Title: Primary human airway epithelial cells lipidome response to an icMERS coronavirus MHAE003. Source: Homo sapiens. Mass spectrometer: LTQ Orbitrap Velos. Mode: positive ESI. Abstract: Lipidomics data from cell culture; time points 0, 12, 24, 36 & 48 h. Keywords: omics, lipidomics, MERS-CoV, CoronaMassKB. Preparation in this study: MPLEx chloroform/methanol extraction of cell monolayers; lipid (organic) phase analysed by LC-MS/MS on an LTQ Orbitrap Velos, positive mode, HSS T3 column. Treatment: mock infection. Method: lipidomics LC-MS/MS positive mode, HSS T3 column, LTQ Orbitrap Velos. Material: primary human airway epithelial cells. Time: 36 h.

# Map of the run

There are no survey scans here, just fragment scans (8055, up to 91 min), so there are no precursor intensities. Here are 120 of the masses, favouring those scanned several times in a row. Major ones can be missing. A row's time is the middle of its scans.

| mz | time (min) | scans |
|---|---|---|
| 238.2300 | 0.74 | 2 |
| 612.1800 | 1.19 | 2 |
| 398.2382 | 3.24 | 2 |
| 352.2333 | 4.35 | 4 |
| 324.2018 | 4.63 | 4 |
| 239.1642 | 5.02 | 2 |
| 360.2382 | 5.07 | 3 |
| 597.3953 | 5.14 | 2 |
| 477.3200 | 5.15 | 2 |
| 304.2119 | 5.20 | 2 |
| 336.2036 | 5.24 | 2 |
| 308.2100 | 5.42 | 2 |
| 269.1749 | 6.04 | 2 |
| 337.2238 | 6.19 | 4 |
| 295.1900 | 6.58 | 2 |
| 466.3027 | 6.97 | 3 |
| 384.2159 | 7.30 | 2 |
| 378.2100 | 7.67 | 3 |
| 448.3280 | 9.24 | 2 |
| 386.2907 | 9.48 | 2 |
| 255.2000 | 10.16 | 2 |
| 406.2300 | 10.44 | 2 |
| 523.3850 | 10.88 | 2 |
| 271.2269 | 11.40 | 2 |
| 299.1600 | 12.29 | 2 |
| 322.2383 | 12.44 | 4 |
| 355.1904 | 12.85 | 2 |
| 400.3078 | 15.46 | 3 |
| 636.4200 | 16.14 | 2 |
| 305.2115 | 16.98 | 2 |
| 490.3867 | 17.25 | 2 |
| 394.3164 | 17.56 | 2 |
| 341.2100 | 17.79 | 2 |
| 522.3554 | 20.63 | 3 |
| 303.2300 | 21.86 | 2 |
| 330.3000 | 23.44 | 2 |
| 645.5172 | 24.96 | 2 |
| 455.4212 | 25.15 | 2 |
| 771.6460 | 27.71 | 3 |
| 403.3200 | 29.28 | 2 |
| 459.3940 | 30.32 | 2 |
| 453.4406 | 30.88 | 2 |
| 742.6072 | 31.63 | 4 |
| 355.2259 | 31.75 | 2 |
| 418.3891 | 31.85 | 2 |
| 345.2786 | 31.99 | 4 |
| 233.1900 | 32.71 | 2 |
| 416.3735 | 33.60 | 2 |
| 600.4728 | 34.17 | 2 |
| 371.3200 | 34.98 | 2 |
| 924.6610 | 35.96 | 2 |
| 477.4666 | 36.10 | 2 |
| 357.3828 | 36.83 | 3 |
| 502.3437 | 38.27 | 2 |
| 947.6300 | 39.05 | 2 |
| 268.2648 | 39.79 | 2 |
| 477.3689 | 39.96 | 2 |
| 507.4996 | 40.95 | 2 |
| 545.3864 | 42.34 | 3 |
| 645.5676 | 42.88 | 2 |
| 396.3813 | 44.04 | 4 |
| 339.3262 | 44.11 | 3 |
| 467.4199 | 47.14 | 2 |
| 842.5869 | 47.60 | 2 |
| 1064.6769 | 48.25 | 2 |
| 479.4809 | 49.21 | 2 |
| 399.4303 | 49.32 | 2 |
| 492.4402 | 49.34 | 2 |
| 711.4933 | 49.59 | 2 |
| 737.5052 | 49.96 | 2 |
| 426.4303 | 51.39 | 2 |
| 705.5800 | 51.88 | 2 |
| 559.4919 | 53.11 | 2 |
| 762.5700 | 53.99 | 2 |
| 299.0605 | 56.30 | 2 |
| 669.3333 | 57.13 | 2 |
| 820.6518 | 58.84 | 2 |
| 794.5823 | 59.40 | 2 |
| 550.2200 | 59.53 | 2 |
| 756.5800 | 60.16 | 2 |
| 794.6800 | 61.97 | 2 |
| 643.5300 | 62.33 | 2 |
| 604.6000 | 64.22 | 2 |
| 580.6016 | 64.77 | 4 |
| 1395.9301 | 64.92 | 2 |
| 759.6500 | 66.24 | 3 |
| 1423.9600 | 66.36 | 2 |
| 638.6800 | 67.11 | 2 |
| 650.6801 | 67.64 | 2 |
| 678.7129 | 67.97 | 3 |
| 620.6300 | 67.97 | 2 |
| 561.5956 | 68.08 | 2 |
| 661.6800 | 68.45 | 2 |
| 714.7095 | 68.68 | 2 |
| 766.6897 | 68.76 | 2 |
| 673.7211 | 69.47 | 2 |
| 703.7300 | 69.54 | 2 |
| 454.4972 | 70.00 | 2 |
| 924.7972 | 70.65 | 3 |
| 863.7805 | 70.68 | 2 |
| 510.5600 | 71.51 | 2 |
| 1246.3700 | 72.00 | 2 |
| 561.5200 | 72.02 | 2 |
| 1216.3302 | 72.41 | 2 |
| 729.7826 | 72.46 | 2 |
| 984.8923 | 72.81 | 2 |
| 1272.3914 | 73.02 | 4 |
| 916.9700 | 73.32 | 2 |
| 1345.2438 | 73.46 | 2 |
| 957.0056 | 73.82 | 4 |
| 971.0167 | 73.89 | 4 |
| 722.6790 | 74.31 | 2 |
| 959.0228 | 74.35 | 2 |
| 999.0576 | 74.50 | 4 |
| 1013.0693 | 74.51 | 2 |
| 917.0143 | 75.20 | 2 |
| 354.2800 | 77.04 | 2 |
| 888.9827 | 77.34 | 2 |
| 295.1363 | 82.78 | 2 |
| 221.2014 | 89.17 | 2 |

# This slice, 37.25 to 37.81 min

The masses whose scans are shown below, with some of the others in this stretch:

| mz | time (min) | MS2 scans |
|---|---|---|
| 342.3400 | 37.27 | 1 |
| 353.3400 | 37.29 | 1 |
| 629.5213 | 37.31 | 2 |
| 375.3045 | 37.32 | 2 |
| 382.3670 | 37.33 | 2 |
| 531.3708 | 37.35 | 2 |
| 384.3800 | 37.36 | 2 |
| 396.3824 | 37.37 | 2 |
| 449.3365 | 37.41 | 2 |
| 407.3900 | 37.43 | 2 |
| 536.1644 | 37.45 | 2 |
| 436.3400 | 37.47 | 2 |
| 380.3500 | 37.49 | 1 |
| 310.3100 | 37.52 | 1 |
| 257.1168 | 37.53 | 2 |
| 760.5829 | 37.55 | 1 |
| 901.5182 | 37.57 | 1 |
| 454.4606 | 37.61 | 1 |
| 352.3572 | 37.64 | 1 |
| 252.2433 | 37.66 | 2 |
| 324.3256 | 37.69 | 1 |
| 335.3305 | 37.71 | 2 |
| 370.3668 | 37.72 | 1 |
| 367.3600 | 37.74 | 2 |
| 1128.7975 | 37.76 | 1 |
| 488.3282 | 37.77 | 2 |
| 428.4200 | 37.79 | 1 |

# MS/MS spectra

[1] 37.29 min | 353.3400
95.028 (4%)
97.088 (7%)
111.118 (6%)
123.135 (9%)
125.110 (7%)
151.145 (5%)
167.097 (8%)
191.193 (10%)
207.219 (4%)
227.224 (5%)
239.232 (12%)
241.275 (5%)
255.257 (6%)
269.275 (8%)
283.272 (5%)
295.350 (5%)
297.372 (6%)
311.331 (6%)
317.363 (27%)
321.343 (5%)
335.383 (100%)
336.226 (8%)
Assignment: Composition C23H45O2+; not identified further. A better scan would help confirm this. Some main peaks are unassigned, so the spectrum may be mixed.

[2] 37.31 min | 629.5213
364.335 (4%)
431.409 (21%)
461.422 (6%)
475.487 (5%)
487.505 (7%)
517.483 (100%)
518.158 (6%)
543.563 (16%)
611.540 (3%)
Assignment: Reads as inorganic or metal-containing ion. A better scan would help confirm this.

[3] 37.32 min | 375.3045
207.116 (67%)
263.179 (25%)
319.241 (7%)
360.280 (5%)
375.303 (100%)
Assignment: Best ion formula, uncertain: C28H39+.
Fragment ions: m/z 375.303 precursor; m/z 319.241 C24H31+ loss of C4H8; m/z 263.179 C20H23+; m/z 207.116 C16H15+

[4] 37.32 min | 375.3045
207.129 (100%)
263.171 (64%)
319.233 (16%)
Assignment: Best ion formula, uncertain: C28H39+. A better scan would help confirm this. Some main peaks are unassigned, so the spectrum may be mixed.

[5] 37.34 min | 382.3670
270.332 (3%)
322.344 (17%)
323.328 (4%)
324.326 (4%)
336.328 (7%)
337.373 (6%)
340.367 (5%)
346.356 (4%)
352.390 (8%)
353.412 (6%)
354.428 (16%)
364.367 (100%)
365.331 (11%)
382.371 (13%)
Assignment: Composition C24H48NO2+; not identified further. A better scan would help confirm this. Some main peaks are unassigned, so the spectrum may be mixed.

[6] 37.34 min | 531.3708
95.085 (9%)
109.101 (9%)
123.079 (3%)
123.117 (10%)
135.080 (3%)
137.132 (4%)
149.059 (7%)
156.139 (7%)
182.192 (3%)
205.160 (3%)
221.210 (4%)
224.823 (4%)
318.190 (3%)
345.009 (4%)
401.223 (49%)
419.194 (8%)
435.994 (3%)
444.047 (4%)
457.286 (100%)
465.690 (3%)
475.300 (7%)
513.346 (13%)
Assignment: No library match. No formula scored well. By mass alone: 156.139 C9H18NO+, 123.117 C9H15+, 109.101 C8H13+, 95.085 C7H11+.

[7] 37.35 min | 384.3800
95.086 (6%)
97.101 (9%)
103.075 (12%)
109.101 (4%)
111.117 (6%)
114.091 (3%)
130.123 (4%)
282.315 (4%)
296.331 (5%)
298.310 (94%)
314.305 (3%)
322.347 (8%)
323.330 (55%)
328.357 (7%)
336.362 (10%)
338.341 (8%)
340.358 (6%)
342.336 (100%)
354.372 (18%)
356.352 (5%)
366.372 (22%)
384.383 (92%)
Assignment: Best ion formula, uncertain: C24H50NO2+.
Fragment ions: m/z 384.383 precursor; m/z 366.372 C24H48NO+ loss of H2O; m/z 356.352 C22H46NO2+ loss of C2H4; m/z 354.372 C23H48NO+ loss of CH2O; m/z 342.336 C21H44NO2+ loss of C3H6; m/z 340.358 C22H46NO+ loss of C2H4O; m/z 338.341 C22H44NO+ loss of C2H6O; m/z 336.362 C23H46N+ loss of CH4O2; m/z 328.357 C21H46NO+ loss of C3H4O; m/z 323.330 C22H43O+ loss of C2H7NO; m/z 322.347 C22H44N+ loss of C2H6O2; m/z 298.310 C19H40NO+ loss of C5H10O; m/z 296.331 C20H42N+ loss of C4H8O2; m/z 130.123 C7H16NO+; m/z 111.117 C8H15+; m/z 103.075 C5H11O2+; m/z 97.101 C7H13+; m/z 95.086 C7H11+

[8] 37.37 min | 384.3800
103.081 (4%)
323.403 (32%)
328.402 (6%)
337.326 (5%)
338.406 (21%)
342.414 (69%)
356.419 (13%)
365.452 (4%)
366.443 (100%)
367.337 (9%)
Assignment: Best ion formula, uncertain: C24H50NO2+. A better scan would help confirm this. Some main peaks are unassigned, so the spectrum may be mixed.

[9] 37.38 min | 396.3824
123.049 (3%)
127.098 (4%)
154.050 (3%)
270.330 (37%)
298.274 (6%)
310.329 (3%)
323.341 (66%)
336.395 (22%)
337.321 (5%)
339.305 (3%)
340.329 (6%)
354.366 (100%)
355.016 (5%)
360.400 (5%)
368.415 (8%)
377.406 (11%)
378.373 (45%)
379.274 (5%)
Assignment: Best ion formula, uncertain: C25H50NO2+. Some main peaks are unassigned, so the spectrum may be mixed.

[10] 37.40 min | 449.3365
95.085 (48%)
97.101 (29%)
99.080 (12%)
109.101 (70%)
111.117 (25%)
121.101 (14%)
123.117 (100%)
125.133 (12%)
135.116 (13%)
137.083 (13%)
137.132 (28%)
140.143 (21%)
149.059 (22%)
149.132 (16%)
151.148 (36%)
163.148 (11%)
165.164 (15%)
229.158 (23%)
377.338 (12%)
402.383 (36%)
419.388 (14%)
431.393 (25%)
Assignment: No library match. Formula candidates: C26H45N2O4+, score 0.43. By mass alone: 165.164 C12H21+, 163.148 C12H19+, 151.148 C11H19+, 149.132 C11H17+, 140.143 C9H18N+, 137.132 C10H17+, 135.116 C10H15+, 125.133 C9H17+, 123.117 C9H15+, 121.101 C9H13+, 111.117 C8H15+, 109.101 C8H13+, 97.101 C7H13+, 95.085 C7H11+.

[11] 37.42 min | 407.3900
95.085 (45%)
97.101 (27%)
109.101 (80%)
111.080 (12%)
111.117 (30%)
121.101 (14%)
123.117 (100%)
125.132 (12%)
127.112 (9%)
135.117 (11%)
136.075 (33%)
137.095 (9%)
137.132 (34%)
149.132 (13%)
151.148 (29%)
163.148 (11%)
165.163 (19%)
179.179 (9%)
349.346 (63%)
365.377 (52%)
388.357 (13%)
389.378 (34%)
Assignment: Likely formula C27H50O2 ([M+H]+, ion C27H51O2+).
Fragment ions: m/z 389.378 C27H49O+ loss of H2O; m/z 365.377 C25H49O+ loss of C2H2O; m/z 349.346 C24H45O+ loss of C3H6O; m/z 179.179 C13H23+; m/z 165.163 C12H21+; m/z 163.148 C12H19+; m/z 151.148 C11H19+; m/z 149.132 C11H17+; m/z 137.132 C10H17+; m/z 137.095 C9H13O+; m/z 135.117 C10H15+; m/z 127.112 C8H15O+; m/z 125.132 C9H17+; m/z 123.117 C9H15+; m/z 121.101 C9H13+; m/z 111.117 C8H15+; m/z 111.080 C7H11O+; m/z 109.101 C8H13+; m/z 97.101 C7H13+; m/z 95.085 C7H11+

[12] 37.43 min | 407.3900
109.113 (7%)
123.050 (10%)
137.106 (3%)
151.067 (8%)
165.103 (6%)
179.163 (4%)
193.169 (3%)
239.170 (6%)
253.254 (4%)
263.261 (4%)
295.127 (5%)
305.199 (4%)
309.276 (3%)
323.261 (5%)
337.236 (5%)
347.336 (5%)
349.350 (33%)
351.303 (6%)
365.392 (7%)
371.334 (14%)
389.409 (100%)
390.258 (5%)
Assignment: Composition C27H51O2+; not identified further. A better scan would help confirm this. Some main peaks are unassigned, so the spectrum may be mixed.

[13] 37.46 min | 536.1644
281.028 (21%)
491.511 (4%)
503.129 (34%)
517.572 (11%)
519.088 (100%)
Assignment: Reads as siloxane background ion. A better scan would help confirm this.

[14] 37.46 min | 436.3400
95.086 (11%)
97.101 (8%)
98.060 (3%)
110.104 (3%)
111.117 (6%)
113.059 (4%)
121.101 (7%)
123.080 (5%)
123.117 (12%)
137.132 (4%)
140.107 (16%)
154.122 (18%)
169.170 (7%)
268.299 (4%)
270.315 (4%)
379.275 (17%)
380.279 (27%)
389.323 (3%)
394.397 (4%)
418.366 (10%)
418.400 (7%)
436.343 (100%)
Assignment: Best ion formula, uncertain: C26H46NO4+.
Fragment ions: m/z 436.343 precursor; m/z 380.279 C22H38NO4+ loss of C4H8; m/z 270.315 C18H40N+; m/z 268.299 C18H38N+; m/z 154.122 C9H16NO+; m/z 140.107 C8H14NO+; m/z 137.132 C10H17+; m/z 123.117 C9H15+; m/z 123.080 C8H11O+; m/z 121.101 C9H13+; m/z 113.059 C6H9O2+; m/z 111.117 C8H15+; m/z 98.060 C5H8NO+; m/z 97.101 C7H13+; m/z 95.086 C7H11+

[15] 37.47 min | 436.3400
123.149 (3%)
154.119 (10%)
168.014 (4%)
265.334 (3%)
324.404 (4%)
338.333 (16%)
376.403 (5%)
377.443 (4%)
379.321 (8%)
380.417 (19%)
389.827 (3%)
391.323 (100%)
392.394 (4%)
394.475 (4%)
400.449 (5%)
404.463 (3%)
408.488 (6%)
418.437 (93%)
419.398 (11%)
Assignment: Best ion formula, uncertain: C26H46NO4+. A better scan would help confirm this.

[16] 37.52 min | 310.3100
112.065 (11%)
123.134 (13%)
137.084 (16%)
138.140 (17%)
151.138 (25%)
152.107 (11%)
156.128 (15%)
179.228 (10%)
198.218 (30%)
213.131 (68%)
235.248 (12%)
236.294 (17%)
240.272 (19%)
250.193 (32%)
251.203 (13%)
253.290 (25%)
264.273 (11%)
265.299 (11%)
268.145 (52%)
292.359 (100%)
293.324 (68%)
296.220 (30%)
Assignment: Best ion formula, uncertain: C20H40NO+. A better scan would help confirm this.

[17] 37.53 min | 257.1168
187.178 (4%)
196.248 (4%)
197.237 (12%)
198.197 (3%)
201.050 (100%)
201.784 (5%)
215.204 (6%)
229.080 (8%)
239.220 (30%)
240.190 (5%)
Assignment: Best ion formula, uncertain: C16H17O3+. A better scan would help confirm this. Some main peaks are unassigned, so the spectrum may be mixed.

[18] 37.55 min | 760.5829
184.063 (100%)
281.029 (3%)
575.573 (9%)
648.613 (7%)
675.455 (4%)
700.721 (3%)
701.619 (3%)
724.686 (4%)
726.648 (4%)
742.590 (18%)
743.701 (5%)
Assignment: Best ion formula, uncertain: C42H83NO8P+.

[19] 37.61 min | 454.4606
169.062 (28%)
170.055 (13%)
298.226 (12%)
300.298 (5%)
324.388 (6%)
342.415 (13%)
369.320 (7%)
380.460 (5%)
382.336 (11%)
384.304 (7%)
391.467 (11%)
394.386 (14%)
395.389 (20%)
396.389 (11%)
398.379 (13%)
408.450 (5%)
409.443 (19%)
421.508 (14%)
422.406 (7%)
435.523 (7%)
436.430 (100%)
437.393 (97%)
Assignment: Best ion formula, uncertain: C29H60NO2+.

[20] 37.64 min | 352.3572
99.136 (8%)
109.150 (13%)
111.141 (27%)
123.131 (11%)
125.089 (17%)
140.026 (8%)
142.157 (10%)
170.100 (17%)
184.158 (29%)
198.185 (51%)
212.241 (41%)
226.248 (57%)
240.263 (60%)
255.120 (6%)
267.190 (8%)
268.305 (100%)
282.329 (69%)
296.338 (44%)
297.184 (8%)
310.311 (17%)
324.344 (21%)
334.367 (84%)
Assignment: Best ion formula, uncertain: C23H46NO+. This ion alone may not settle the call. Some main peaks are unassigned, so the spectrum may be mixed.

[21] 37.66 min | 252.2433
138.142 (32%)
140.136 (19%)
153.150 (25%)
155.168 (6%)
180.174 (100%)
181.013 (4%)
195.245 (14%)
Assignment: Likely formula C15H29N3 ([M+H]+, ion C15H30N3+). A better scan would help confirm this.
Fragment ions: m/z 180.174 C12H22N+ loss of C3H8N2

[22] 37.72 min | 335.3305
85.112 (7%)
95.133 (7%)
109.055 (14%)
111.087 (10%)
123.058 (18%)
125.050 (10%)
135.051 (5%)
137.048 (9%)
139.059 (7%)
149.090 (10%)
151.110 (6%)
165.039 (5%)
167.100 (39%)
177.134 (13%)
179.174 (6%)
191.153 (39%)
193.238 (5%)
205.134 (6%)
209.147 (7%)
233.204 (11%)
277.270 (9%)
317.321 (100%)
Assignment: Best ion formula, uncertain: C23H43O+. Some main peaks are unassigned, so the spectrum may be mixed.

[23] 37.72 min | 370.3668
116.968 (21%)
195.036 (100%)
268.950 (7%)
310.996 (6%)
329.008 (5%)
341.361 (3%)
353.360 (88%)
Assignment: Composition C23H48NO2+; not identified further. A better scan would help confirm this. Some main peaks are unassigned, so the spectrum may be mixed.

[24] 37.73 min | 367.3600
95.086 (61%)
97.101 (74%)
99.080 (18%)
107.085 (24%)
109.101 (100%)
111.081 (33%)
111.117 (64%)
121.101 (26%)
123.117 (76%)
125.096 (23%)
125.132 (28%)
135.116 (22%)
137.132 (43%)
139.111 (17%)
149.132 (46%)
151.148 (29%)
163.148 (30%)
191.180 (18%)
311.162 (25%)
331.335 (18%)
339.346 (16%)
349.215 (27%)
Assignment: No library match. No formula scored well. By mass alone: 163.148 C12H19+, 151.148 C11H19+, 149.132 C11H17+, 137.132 C10H17+, 135.116 C10H15+, 125.132 C9H17+, 123.117 C9H15+, 121.101 C9H13+, 111.117 C8H15+, 109.101 C8H13+, 107.085 C8H11+, 97.101 C7H13+, 95.086 C7H11+.

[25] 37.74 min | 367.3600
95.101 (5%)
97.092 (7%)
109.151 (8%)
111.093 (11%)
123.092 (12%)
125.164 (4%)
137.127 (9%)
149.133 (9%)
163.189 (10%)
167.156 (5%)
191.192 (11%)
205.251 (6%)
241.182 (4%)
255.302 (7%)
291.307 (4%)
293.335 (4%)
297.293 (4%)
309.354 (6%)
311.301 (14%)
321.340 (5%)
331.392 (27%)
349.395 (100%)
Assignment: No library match. No formula scored well. By mass alone: 149.133 C11H17+, 123.092 C7H11N2+.

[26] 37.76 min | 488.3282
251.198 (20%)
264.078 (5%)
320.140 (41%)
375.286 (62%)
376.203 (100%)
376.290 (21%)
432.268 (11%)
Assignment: Likely formula C29H46NO3P ([M+H]+, ion C29H47NO3P+). Class: Benzene and substituted derivatives.
Fragment ions: m/z 432.268 C25H39NO3P+ loss of C4H8; m/z 376.203 C21H31NO3P+; m/z 320.140 C17H23NO3P+; m/z 264.078 C13H15NO3P+
Possible structures for C29H46NO3P [M+H]+ (probability): CC(C)(C)c1cc(Nc2cc(C(C)(C)C)cc(C(C)(C)C)c2OP(C)(=O)O)cc(C(C)(C)C)c1 (0.10); none of these (0.90)

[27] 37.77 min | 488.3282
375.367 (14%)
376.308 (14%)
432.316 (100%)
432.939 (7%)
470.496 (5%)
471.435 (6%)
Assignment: Best ion formula, uncertain: C29H47NO3P+. Class: Benzene and substituted derivatives. A better scan would help confirm this.

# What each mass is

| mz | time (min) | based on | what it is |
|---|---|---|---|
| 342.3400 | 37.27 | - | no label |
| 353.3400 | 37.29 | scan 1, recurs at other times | probably C23H45O2+ (the spectrum may be mixed) (perhaps background, or a peak's tail) |
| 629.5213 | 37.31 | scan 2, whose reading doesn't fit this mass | no label |
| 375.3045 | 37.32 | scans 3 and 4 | tentatively C28H39+ |
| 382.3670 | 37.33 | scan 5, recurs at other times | probably C24H48NO2+ (the spectrum may be mixed) (perhaps background, or a peak's tail) |
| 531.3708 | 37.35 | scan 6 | no label |
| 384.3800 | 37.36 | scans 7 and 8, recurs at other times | tentatively C24H50NO2+ (perhaps background, or a peak's tail) |
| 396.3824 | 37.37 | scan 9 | tentatively C25H50NO2+ (the spectrum may be mixed) |
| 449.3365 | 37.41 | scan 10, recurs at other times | no label (perhaps background, or a peak's tail) |
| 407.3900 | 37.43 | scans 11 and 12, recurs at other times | probably C27H50O2 [M+H]+ (perhaps background, or a peak's tail) |
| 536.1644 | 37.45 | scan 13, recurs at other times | probably a siloxane background ion (perhaps background, or a peak's tail) |
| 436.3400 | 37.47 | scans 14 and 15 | tentatively C26H46NO4+ |
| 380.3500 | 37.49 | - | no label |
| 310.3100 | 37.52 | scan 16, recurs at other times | tentatively C20H40NO+ (perhaps background, or a peak's tail) |
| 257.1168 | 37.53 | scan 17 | tentatively C16H17O3+ (the spectrum may be mixed) |
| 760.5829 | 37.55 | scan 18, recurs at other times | tentatively C42H83NO8P+ (perhaps background, or a peak's tail) |
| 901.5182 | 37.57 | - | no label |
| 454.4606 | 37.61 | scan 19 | tentatively C29H60NO2+ |
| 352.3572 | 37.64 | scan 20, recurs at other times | tentatively C23H46NO+ (the spectrum may be mixed) (perhaps background, or a peak's tail) |
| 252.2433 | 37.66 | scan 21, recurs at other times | probably C15H29N3 [M+H]+ (perhaps background, or a peak's tail) |
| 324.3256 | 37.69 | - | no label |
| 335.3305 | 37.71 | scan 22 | tentatively C23H43O+ (the spectrum may be mixed) |
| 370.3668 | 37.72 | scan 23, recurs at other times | probably C23H48NO2+ (the spectrum may be mixed) (perhaps background, or a peak's tail) |
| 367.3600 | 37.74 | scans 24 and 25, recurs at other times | no label (perhaps background, or a peak's tail) |
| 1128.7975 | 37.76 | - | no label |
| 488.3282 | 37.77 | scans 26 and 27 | probably C29H46NO3P [M+H]+ |
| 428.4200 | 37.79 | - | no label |